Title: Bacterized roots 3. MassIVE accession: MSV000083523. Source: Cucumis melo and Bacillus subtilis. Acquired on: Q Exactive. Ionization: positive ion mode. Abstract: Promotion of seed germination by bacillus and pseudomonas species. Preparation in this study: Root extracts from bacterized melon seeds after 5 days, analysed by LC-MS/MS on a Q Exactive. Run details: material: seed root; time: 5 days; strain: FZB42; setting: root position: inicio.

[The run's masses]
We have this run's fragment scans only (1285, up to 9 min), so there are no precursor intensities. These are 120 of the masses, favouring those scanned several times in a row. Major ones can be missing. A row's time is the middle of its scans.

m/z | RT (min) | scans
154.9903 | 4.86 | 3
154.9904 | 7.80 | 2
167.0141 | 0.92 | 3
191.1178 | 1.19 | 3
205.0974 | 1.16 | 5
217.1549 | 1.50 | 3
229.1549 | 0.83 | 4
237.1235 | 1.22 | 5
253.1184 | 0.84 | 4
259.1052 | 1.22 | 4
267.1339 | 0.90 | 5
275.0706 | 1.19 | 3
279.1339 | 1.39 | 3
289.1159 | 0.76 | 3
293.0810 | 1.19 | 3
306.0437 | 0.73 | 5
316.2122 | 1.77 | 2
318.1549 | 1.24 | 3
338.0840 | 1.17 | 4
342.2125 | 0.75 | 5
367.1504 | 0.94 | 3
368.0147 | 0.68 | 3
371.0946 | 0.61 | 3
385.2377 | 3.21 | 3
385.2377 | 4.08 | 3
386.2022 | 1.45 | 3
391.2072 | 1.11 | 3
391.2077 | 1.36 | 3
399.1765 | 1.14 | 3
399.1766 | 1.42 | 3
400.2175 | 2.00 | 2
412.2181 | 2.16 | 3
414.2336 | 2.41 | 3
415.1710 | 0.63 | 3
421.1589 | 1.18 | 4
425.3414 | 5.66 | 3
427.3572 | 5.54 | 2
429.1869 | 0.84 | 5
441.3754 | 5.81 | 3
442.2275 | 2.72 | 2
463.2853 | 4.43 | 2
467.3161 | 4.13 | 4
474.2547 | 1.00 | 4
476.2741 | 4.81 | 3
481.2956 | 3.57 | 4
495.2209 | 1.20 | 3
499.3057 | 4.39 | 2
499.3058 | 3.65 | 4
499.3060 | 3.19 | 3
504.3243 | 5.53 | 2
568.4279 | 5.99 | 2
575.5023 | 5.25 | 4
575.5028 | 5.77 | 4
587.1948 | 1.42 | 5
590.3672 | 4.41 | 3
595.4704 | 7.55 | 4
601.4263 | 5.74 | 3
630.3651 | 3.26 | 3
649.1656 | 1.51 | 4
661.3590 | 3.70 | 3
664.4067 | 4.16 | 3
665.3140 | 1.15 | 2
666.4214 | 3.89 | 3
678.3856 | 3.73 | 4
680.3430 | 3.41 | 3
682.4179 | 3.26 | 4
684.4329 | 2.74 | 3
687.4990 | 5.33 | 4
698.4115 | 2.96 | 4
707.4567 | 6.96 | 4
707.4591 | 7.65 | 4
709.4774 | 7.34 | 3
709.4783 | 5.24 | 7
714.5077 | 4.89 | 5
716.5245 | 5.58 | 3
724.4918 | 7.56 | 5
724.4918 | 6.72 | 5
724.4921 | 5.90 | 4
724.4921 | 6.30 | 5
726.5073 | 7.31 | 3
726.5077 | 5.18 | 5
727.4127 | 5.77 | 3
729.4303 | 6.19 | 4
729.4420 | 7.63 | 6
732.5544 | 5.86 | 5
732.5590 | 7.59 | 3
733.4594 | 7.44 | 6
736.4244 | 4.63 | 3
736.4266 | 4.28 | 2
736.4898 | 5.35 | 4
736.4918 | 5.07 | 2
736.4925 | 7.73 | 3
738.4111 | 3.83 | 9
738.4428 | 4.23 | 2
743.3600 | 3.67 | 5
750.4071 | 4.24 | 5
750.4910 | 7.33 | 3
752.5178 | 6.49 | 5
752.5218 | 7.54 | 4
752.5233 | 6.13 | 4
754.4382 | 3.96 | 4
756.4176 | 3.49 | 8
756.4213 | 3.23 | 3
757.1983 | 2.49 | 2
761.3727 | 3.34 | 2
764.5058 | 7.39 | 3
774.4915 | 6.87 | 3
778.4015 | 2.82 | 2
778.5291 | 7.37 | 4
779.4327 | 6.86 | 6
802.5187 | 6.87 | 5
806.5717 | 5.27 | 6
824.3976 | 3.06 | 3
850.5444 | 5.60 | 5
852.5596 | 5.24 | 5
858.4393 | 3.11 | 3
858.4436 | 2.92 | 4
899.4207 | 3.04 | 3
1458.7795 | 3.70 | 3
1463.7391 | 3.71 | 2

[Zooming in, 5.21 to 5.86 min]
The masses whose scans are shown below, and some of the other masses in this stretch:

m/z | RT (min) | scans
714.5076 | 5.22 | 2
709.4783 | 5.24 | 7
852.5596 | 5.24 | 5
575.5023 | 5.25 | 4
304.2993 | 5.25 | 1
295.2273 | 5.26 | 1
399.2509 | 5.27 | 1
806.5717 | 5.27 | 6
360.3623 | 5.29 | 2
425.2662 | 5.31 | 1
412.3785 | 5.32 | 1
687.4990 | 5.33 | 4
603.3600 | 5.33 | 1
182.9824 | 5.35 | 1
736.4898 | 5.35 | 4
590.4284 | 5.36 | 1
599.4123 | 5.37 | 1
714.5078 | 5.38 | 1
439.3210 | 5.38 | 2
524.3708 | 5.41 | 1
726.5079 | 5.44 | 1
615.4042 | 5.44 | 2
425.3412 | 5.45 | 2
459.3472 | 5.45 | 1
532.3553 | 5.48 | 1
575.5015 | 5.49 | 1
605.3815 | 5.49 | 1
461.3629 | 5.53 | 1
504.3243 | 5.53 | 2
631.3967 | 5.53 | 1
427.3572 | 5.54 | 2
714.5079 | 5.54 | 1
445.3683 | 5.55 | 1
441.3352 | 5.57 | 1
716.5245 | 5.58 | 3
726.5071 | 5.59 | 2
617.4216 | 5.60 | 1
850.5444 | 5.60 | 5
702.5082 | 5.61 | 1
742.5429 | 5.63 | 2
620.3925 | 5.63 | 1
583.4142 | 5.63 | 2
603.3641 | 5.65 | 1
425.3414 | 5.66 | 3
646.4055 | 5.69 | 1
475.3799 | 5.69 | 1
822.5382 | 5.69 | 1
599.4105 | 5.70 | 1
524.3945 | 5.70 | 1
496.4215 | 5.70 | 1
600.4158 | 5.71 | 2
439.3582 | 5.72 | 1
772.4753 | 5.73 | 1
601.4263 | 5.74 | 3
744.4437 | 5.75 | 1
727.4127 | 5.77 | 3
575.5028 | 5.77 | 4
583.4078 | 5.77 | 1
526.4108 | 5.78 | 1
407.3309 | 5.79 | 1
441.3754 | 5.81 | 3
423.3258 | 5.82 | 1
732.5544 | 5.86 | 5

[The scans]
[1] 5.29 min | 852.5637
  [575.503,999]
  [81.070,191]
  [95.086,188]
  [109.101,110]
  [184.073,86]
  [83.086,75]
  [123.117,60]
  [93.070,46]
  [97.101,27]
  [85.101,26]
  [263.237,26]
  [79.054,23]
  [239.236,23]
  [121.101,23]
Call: Level 3: PI 34:2 | C43H79O13P | [M+NH4]+.
Annotated peaks: 81.070 = C6H9+ | 83.086 = C6H11+ | 93.070 = C7H9+ | 95.086 = C7H11+ | 109.101 = C8H13+ | 123.117 = C9H15+ | 575.503 = C37H67O4+

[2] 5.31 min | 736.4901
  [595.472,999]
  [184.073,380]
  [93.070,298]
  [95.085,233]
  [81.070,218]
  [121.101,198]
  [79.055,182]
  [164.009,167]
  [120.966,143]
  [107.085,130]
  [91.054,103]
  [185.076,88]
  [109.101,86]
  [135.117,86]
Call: The ion is C41H71NO8P+. Confidence 1.00.
Annotated peaks: 79.055 = C6H7+ | 81.070 = C6H9+ | 91.054 = C7H7+ | 93.070 = C7H9+ | 95.085 = C7H11+ | 107.085 = C8H11+ | 109.101 = C8H13+ | 121.101 = C9H13+ | 135.117 = C10H15+ | 184.073 = C5H15NO4P+ | 595.472 = C39H63O4+ (C2H8NO4P lost)

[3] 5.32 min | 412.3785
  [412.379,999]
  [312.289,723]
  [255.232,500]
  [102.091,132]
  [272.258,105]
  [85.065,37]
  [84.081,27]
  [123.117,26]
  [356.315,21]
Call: Ion C25H50NO3+, likely [M+H]+ of C25H49NO3; structure open. Confidence 0.90. Likely class: Fatty Acyls.
Annotated peaks: 85.065 = C5H9O+ | 102.091 = C5H12NO+ | 255.232 = C16H31O2+ (C9H19NO lost) | 272.258 = C16H34NO2+ (C9H16O lost) | 312.289 = C19H38NO2+ (C6H12O lost) | 412.379 = C25H50NO3+ (precursor)
Ranked candidates for C25H49NO3 [M+H]+: CCCCCCCCCCCCCC(=O)OCCN1C(C)(C)CC(O)CC1(C)C (in silico): 0.18 | other: 0.82

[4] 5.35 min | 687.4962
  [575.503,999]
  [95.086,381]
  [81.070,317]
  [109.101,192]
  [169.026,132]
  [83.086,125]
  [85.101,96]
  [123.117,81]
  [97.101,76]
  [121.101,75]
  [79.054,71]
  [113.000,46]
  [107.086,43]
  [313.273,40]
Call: Ion C38H72O8P+, likely [M+H]+ of C38H71O8P; structure open. Confidence 1.00. Likely class: Glycerophospholipids.
Annotated peaks: 79.054 = C6H7+ | 81.070 = C6H9+ | 83.086 = C6H11+ | 85.101 = C6H13+ | 95.086 = C7H11+ | 97.101 = C7H13+ | 107.086 = C8H11+ | 109.101 = C8H13+ | 113.000 = CH6O4P+ | 121.101 = C9H13+ | 123.117 = C9H15+ | 169.026 = C4H10O5P+ | 575.503 = C37H67O4+ (CH5O4P lost)

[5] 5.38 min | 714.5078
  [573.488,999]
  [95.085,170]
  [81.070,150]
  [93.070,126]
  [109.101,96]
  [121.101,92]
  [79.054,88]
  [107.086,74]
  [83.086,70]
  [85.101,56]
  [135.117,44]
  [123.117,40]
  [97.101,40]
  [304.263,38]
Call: Lipid: PE 34:3 (C39H72NO8P, [M+H]+).
Annotated peaks: 79.054 = C6H7+ | 81.070 = C6H9+ | 83.086 = C6H11+ | 85.101 = C6H13+ | 93.070 = C7H9+ | 95.085 = C7H11+ | 107.086 = C8H11+ | 109.101 = C8H13+ | 121.101 = C9H13+ | 123.117 = C9H15+ | 135.117 = C10H15+ | 573.488 = C37H65O4+ (C2H8NO4P lost)

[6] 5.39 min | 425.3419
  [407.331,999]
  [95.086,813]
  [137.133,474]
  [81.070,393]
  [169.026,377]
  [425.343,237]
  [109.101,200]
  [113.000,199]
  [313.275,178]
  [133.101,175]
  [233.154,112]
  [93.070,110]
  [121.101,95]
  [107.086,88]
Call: The ion is C29H45O2+. Confidence 0.97. Likely class: Steroids and steroid derivatives.
Annotated peaks: 81.070 = C6H9+ | 93.070 = C7H9+ | 95.086 = C7H11+ | 107.086 = C8H11+ | 109.101 = C8H13+ | 121.101 = C9H13+ | 133.101 = C10H13+ | 137.133 = C10H17+ | 233.154 = C15H21O2+ (C14H24 lost) | 407.331 = C29H43O+ (H2O lost) | 425.343 = C29H45O2+ (precursor)

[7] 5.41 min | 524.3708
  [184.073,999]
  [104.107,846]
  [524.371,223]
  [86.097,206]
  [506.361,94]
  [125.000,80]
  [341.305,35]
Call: lysophosphatidylcholine; LPC 18:0; C26H54NO7P; [M+H]+.
Annotated peaks: 86.097 = C5H12N+ | 104.107 = C5H14NO+ | 125.000 = C2H6O4P+ | 184.073 = C5H15NO4P+ | 506.361 = C26H53NO6P+ (H2O lost) | 524.371 = C26H55NO7P+ (precursor)

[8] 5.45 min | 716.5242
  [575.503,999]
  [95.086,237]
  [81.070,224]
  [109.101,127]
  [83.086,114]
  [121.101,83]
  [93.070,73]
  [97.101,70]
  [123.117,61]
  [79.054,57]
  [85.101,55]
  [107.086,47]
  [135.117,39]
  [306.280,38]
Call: [M+H]+ of PE 34:2, C39H74NO8P (rule-based lipid annotation).
Annotated peaks: 79.054 = C6H7+ | 81.070 = C6H9+ | 83.086 = C6H11+ | 85.101 = C6H13+ | 93.070 = C7H9+ | 95.086 = C7H11+ | 97.101 = C7H13+ | 107.086 = C8H11+ | 109.101 = C8H13+ | 121.101 = C9H13+ | 123.117 = C9H15+ | 575.503 = C37H67O4+ (C2H8NO4P lost)

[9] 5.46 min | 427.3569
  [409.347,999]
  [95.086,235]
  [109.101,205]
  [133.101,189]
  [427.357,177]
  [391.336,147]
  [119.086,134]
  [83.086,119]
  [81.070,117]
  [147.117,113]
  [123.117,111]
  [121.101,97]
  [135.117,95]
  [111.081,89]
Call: The ion is C29H47O2+. Confidence 0.99.
Annotated peaks: 81.070 = C6H9+ | 83.086 = C6H11+ | 95.086 = C7H11+ | 109.101 = C8H13+ | 111.081 = C7H11O+ | 119.086 = C9H11+ | 121.101 = C9H13+ | 123.117 = C9H15+ | 133.101 = C10H13+ | 135.117 = C10H15+ | 147.117 = C11H15+ | 391.336 = C29H43+ (2 H2O lost) | 409.347 = C29H45O+ (H2O lost) | 427.357 = C29H47O2+ (precursor)

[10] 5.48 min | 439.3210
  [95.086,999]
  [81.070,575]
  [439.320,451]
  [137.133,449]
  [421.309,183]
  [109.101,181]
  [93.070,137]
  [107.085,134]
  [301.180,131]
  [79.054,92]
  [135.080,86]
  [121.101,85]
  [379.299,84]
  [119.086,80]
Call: The ion is C29H43O3+. A better scan would help confirm this. Confidence 0.95.
Annotated peaks: 79.054 = C6H7+ | 81.070 = C6H9+ | 93.070 = C7H9+ | 95.086 = C7H11+ | 107.085 = C8H11+ | 109.101 = C8H13+ | 119.086 = C9H11+ | 121.101 = C9H13+ | 135.080 = C9H11O+ | 137.133 = C10H17+ | 301.180 = C19H25O3+ (C10H18 lost) | 379.299 = C27H39O+ (C2H4O2 lost) | 421.309 = C29H41O2+ (H2O lost) | 439.320 = C29H43O3+ (precursor)

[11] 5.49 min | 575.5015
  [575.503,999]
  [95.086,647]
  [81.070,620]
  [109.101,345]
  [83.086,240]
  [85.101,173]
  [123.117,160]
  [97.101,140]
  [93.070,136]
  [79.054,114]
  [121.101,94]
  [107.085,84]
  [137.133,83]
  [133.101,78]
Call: Ion formula probably C37H67O4+. This spectrum alone may not be enough to confirm it. Confidence 0.71.
Annotated peaks: 79.054 = C6H7+ | 81.070 = C6H9+ | 83.086 = C6H11+ | 85.101 = C6H13+ | 93.070 = C7H9+ | 95.086 = C7H11+ | 97.101 = C7H13+ | 107.085 = C8H11+ | 109.101 = C8H13+ | 121.101 = C9H13+ | 123.117 = C9H15+ | 133.101 = C10H13+ | 137.133 = C10H17+ | 575.503 = C37H67O4+ (precursor)

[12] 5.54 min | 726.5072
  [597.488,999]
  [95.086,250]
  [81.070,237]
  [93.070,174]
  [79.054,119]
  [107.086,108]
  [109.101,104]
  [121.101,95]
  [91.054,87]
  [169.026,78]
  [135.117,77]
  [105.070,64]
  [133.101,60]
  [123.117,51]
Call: Tentatively CCC=CCC=CCC=CCCCCCCCC(=O)OC(COC(=O)CCCCCCCC=CCC=CCCCCC)COP(=O)(O)OC or a related isomer (C40H69O8P, [M+NH4]+). Confidence 0.66.
Annotated peaks: 79.054 = C6H7+ | 81.070 = C6H9+ | 91.054 = C7H7+ | 93.070 = C7H9+ | 95.086 = C7H11+ | 105.070 = C8H9+ | 107.086 = C8H11+ | 109.101 = C8H13+ | 121.101 = C9H13+ | 123.117 = C9H15+ | 133.101 = C10H13+ | 135.117 = C10H15+ | 169.026 = C4H10O5P+

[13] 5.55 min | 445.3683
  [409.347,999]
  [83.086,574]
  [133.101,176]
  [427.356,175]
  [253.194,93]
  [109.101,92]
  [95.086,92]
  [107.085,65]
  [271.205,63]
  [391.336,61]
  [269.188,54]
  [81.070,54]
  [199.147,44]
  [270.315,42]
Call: The ion is C29H49O3+. Confidence 0.99.
Annotated peaks: 81.070 = C6H9+ | 83.086 = C6H11+ | 95.086 = C7H11+ | 107.085 = C8H11+ | 109.101 = C8H13+ | 133.101 = C10H13+ | 199.147 = C15H19+ | 271.205 = C19H27O+ (C10H22O2 lost) | 391.336 = C29H43+ (3 H2O lost) | 409.347 = C29H45O+ (2 H2O lost) | 427.356 = C29H47O2+ (H2O lost)

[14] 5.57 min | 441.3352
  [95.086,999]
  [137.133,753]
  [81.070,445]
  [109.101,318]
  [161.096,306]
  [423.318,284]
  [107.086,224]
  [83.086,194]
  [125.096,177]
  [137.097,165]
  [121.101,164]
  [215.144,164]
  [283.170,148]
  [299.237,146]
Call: Ion formula probably C29H45O3+. Another ion of the same compound would help confirm this. Confidence 0.88.
Annotated peaks: 81.070 = C6H9+ | 83.086 = C6H11+ | 95.086 = C7H11+ | 107.086 = C8H11+ | 109.101 = C8H13+ | 121.101 = C9H13+ | 125.096 = C8H13O+ | 137.097 = C9H13O+ | 137.133 = C10H17+ | 161.096 = C11H13O+ | 215.144 = C15H19O+ | 283.170 = C19H23O2+ (C10H22O lost) | 299.237 = C21H31O+ (C8H14O2 lost)

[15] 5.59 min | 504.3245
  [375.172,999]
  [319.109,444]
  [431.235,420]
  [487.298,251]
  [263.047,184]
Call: Tentatively CC(C)(C)c1cc2c(c(C(C)(C)C)c1)OP(=O)(O)Oc1c(cc(C(C)(C)C)cc1C(C)(C)C)C2 (C29H43O4P, [M+NH4]+). Confidence 0.63.
Annotated peaks: 263.047 = C13H12O4P+ | 319.109 = C17H20O4P+ (C12H27N lost) | 375.172 = C21H28O4P+ (C8H19N lost) | 431.235 = C25H36O4P+ (C4H11N lost) | 487.298 = C29H44O4P+ (NH3 lost)
Ranked candidates for C29H43O4P [M+NH4]+: CC(C)(C)c1cc2c(c(C(C)(C)C)c1)OP(=O)(O)Oc1c(cc(C(C)(C)C)cc1C(C)(C)C)C2: 0.63 | other: 0.37

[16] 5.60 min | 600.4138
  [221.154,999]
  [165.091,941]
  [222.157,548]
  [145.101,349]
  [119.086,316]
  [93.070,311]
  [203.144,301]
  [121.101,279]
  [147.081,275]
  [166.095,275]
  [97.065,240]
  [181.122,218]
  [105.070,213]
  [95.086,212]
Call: Ion formula probably C40H55O4+. What was isolated is the M+1 isotope of that ion. Confidence 0.53.

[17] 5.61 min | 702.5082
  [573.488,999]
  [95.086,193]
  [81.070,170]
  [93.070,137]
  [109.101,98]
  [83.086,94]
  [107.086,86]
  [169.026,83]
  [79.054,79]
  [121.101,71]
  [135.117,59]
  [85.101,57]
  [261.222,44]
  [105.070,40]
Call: The ion is C38H73NO8P+. Confidence 0.99. Likely class: Glycerophospholipids.
Annotated peaks: 79.054 = C6H7+ | 81.070 = C6H9+ | 83.086 = C6H11+ | 85.101 = C6H13+ | 93.070 = C7H9+ | 95.086 = C7H11+ | 107.086 = C8H11+ | 109.101 = C8H13+ | 121.101 = C9H13+ | 135.117 = C10H15+ | 169.026 = C4H10O5P+ | 261.222 = C18H29O+ | 573.488 = C37H65O4+

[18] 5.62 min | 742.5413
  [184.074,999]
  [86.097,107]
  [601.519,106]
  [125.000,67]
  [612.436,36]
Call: The ion is C41H77NO8P+. Confidence 1.00. Likely class: Glycerophospholipids.
Annotated peaks: 86.097 = C5H12N+ | 125.000 = C2H6O4P+ | 184.074 = C5H15NO4P+ | 601.519 = C39H69O4+ (C2H8NO4P lost)

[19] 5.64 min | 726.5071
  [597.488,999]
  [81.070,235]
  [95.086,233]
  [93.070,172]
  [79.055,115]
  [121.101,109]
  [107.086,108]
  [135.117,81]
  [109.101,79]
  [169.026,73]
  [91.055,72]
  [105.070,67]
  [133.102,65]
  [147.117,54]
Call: Tentatively CCC=CCC=CCC=CCCCCCCCC(=O)OC(COC(=O)CCCCCCCC=CCC=CCCCCC)COP(=O)(O)OC or a related isomer (C40H69O8P, [M+NH4]+). Confidence 0.66. Likely class: Glycerophospholipids.
Annotated peaks: 79.055 = C6H7+ | 81.070 = C6H9+ | 91.055 = C7H7+ | 93.070 = C7H9+ | 95.086 = C7H11+ | 105.070 = C8H9+ | 107.086 = C8H11+ | 109.101 = C8H13+ | 121.101 = C9H13+ | 133.102 = C10H13+ | 135.117 = C10H15+ | 147.117 = C11H15+ | 169.026 = C4H10O5P+

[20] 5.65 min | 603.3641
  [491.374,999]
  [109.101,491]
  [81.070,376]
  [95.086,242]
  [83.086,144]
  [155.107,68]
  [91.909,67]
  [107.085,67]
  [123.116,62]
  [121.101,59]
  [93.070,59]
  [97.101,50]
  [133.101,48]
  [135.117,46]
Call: Fragments with one fitting formula: 155.107 C9H15O2+, 123.116 C9H15+, 121.101 C9H13+, 109.101 C8H13+, 107.085 C8H11+, 97.101 C7H13+, 95.086 C7H11+, 93.070 C7H9+, 83.086 C6H11+, 81.070 C6H9+. Tentative formulas, best first: C33H51N2O8+, score 0.44; C31H56O9P+, score 0.12. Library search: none.

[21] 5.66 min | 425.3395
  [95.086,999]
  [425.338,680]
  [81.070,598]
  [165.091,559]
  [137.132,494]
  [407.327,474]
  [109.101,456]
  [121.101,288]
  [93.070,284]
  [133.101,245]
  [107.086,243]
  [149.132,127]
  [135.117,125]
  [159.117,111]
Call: Fragments with one fitting formula: 159.117 C12H15+, 149.132 C11H17+, 137.132 C10H17+, 135.117 C10H15+, 133.101 C10H13+, 121.101 C9H13+, 109.101 C8H13+, 107.086 C8H11+, 95.086 C7H11+, 93.070 C7H9+, 81.070 C6H9+. Tentative formulas, best first: C24H45N2O4+, score 0.39; C27H46NaO2+, score 0.13. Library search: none.

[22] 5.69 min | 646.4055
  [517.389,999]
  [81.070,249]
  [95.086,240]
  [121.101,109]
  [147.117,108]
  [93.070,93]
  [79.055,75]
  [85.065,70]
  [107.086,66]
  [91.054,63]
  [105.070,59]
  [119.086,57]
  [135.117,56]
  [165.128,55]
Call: Fragments with one fitting formula: 165.128 C11H17O+, 147.117 C11H15+, 135.117 C10H15+, 121.101 C9H13+, 119.086 C9H11+, 107.086 C8H11+, 105.070 C8H9+, 95.086 C7H11+, 93.070 C7H9+, 91.054 C7H7+, 85.065 C5H9O+, 81.070 C6H9+, 79.055 C6H7+. Tentative formulas, best first: C35H56N3O8+, score 0.12. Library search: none.

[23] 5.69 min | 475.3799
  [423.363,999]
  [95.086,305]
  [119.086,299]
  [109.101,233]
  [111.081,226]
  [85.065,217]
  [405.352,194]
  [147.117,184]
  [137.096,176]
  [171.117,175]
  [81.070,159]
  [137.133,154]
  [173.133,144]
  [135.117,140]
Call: Ion formula probably C30H51O4+. Confidence 0.86.
Annotated peaks: 81.070 = C6H9+ | 85.065 = C5H9O+ | 95.086 = C7H11+ | 109.101 = C8H13+ | 111.081 = C7H11O+ | 119.086 = C9H11+ | 135.117 = C10H15+ | 137.096 = C9H13O+ | 137.133 = C10H17+ | 147.117 = C11H15+ | 171.117 = C13H15+ | 173.133 = C13H17+

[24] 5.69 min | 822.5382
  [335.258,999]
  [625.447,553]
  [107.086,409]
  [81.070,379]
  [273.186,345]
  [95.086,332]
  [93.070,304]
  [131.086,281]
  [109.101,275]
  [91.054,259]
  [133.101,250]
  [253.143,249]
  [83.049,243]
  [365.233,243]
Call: Ion formula probably C45H76NO12+. Confidence 0.78.
Annotated peaks: 81.070 = C6H9+ | 83.049 = C5H7O+ | 91.054 = C7H7+ | 93.070 = C7H9+ | 95.086 = C7H11+ | 107.086 = C8H11+ | 109.101 = C8H13+ | 131.086 = C10H11+ | 133.101 = C10H13+ | 253.143 = C14H21O4+ | 273.186 = C18H25O2+ | 335.258 = C21H35O3+ | 365.233 = C21H33O5+ | 625.447 = C39H61O6+ (C6H15NO6 lost)

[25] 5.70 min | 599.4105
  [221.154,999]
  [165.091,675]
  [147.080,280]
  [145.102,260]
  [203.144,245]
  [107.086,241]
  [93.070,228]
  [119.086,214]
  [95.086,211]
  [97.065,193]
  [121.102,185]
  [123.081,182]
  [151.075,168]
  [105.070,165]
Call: Ion formula probably C40H55O4+. Confidence 0.81.
Annotated peaks: 93.070 = C7H9+ | 95.086 = C7H11+ | 97.065 = C6H9O+ | 105.070 = C8H9+ | 107.086 = C8H11+ | 119.086 = C9H11+ | 121.102 = C9H13+ | 123.081 = C8H11O+ | 145.102 = C11H13+ | 147.080 = C10H11O+ | 151.075 = C9H11O2+ | 165.091 = C10H13O2+ | 203.144 = C14H19O+ | 221.154 = C14H21O2+

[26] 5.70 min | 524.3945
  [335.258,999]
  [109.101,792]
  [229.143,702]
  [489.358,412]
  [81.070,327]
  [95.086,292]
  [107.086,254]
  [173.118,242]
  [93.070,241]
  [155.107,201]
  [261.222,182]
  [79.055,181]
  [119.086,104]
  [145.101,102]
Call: Level 4: C30H54NO6+.
Annotated peaks: 79.055 = C6H7+ | 81.070 = C6H9+ | 93.070 = C7H9+ | 95.086 = C7H11+ | 107.086 = C8H11+ | 109.101 = C8H13+ | 119.086 = C9H11+ | 145.101 = C11H13+ | 155.107 = C9H15O2+ | 173.118 = C9H17O3+ | 229.143 = C12H21O4+ | 261.222 = C18H29O+ | 335.258 = C21H35O3+ (C9H19NO3 lost) | 489.358 = C30H49O5+ (H2O + NH3 lost)

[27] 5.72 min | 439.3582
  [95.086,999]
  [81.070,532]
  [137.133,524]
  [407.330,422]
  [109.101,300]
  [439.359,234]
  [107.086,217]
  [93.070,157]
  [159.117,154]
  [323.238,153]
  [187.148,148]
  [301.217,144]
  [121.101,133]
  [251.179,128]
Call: The ion is C30H47O2+. Confidence 0.99.
Annotated peaks: 81.070 = C6H9+ | 93.070 = C7H9+ | 95.086 = C7H11+ | 107.086 = C8H11+ | 109.101 = C8H13+ | 121.101 = C9H13+ | 137.133 = C10H17+ | 159.117 = C12H15+ | 187.148 = C14H19+ | 251.179 = C19H23+ (C11H24O2 lost) | 301.217 = C20H29O2+ (C10H18 lost) | 323.238 = C23H31O+ (C7H16O lost) | 407.330 = C29H43O+ (CH4O lost) | 439.359 = C30H47O2+ (precursor)

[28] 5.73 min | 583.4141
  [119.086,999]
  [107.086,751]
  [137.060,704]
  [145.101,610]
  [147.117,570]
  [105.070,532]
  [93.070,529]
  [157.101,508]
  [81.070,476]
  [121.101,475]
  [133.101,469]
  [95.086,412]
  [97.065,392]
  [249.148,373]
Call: Ion formula probably C40H55O3+. Another ion of the same compound would help confirm this. Confidence 0.88.
Annotated peaks: 81.070 = C6H9+ | 93.070 = C7H9+ | 95.086 = C7H11+ | 97.065 = C6H9O+ | 105.070 = C8H9+ | 107.086 = C8H11+ | 119.086 = C9H11+ | 121.101 = C9H13+ | 133.101 = C10H13+ | 137.060 = C8H9O2+ | 145.101 = C11H13+ | 147.117 = C11H15+ | 157.101 = C12H13+ | 249.148 = C15H21O3+

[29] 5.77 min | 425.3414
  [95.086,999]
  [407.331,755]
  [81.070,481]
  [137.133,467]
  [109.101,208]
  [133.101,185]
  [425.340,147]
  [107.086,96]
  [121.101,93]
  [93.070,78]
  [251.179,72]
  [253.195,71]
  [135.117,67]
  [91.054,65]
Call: The ion is C29H45O2+. Confidence 0.97.
Annotated peaks: 81.070 = C6H9+ | 91.054 = C7H7+ | 93.070 = C7H9+ | 95.086 = C7H11+ | 107.086 = C8H11+ | 109.101 = C8H13+ | 121.101 = C9H13+ | 133.101 = C10H13+ | 135.117 = C10H15+ | 137.133 = C10H17+ | 251.179 = C19H23+ (C10H22O2 lost) | 253.195 = C19H25+ (C10H20O2 lost) | 407.331 = C29H43O+ (H2O lost) | 425.340 = C29H45O2+ (precursor)

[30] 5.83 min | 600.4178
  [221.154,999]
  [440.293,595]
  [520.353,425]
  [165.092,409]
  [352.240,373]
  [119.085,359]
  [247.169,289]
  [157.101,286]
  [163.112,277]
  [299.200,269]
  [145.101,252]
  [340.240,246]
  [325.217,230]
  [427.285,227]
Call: Fragments with one fitting formula: 165.092 C10H13O2+, 163.112 C11H15O+, 157.101 C12H13+, 145.101 C11H13+, 119.085 C9H11+. Tentative formulas, best first: C36H59NO4P+, score 0.23. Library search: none.

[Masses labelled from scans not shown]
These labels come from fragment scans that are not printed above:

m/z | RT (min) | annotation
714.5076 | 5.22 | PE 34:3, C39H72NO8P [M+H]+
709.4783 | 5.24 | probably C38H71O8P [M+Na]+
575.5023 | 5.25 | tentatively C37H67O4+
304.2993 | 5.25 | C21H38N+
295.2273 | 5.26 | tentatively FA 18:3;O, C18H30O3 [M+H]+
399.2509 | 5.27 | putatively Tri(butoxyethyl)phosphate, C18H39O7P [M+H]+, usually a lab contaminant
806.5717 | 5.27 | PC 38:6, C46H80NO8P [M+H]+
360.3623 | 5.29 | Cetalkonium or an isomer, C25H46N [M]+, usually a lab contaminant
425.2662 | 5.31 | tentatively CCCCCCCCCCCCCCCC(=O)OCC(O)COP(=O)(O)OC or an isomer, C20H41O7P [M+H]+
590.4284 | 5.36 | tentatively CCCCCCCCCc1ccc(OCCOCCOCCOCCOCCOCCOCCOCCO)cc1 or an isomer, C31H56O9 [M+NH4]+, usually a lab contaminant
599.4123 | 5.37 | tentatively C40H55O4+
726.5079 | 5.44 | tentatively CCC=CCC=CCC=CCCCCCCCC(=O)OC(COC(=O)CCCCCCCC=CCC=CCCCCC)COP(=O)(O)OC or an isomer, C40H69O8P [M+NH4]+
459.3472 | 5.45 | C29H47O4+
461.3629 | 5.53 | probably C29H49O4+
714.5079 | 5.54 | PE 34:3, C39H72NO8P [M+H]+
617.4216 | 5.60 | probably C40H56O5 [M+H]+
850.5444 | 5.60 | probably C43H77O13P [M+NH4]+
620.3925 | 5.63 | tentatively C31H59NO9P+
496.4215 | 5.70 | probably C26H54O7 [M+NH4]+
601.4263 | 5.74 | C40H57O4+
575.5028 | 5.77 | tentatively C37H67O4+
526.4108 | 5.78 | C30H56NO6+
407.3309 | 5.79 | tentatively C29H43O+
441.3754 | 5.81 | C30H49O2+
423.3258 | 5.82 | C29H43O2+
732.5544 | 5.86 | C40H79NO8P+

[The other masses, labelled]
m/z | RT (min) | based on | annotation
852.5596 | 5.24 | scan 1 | PI 34:2, C43H79O13P [M+NH4]+
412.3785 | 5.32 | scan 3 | probably C25H49NO3 [M+H]+
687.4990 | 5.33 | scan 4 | probably C38H71O8P [M+H]+
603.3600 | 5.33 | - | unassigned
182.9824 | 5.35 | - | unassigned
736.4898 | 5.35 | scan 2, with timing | C41H71NO8P+, though it may just be [M+Na]+ of the molecule that gives 714.5078 (PE 34:3)
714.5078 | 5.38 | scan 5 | PE 34:3, C39H72NO8P [M+H]+
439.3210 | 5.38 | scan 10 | probably C29H43O3+
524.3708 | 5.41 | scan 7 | LPC 18:0, C26H54NO7P [M+H]+
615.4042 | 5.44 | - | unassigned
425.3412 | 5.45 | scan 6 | C29H45O2+
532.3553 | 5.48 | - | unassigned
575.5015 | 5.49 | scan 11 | tentatively C37H67O4+
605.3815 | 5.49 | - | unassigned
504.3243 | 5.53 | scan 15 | tentatively CC(C)(C)c1cc2c(c(C(C)(C)C)c1)OP(=O)(O)Oc1c(cc(C(C)(C)C)cc1C(C)(C)C)C2, C29H43O4P [M+NH4]+, usually a lab contaminant
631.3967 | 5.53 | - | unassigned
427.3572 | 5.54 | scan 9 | C29H47O2+
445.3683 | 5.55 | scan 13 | C29H49O3+
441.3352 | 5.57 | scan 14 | tentatively C29H45O3+
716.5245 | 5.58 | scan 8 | PE 34:2, C39H74NO8P [M+H]+
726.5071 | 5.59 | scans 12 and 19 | tentatively CCC=CCC=CCC=CCCCCCCCC(=O)OC(COC(=O)CCCCCCCC=CCC=CCCCCC)COP(=O)(O)OC or an isomer, C40H69O8P [M+NH4]+
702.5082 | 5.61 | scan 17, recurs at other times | C38H73NO8P+ (perhaps background, or a peak's tail)
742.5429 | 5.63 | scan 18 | C41H77NO8P+
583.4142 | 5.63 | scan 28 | tentatively C40H55O3+
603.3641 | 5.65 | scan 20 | unassigned
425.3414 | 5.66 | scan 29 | C29H45O2+
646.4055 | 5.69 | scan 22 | unassigned
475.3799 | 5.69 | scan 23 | tentatively C30H51O4+
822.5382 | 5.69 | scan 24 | tentatively C45H76NO12+
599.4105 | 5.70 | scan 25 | tentatively C40H55O4+
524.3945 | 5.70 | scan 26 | C30H54NO6+
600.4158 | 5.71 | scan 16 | perhaps an isotope peak of C40H55O4+
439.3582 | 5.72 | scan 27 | C30H47O2+
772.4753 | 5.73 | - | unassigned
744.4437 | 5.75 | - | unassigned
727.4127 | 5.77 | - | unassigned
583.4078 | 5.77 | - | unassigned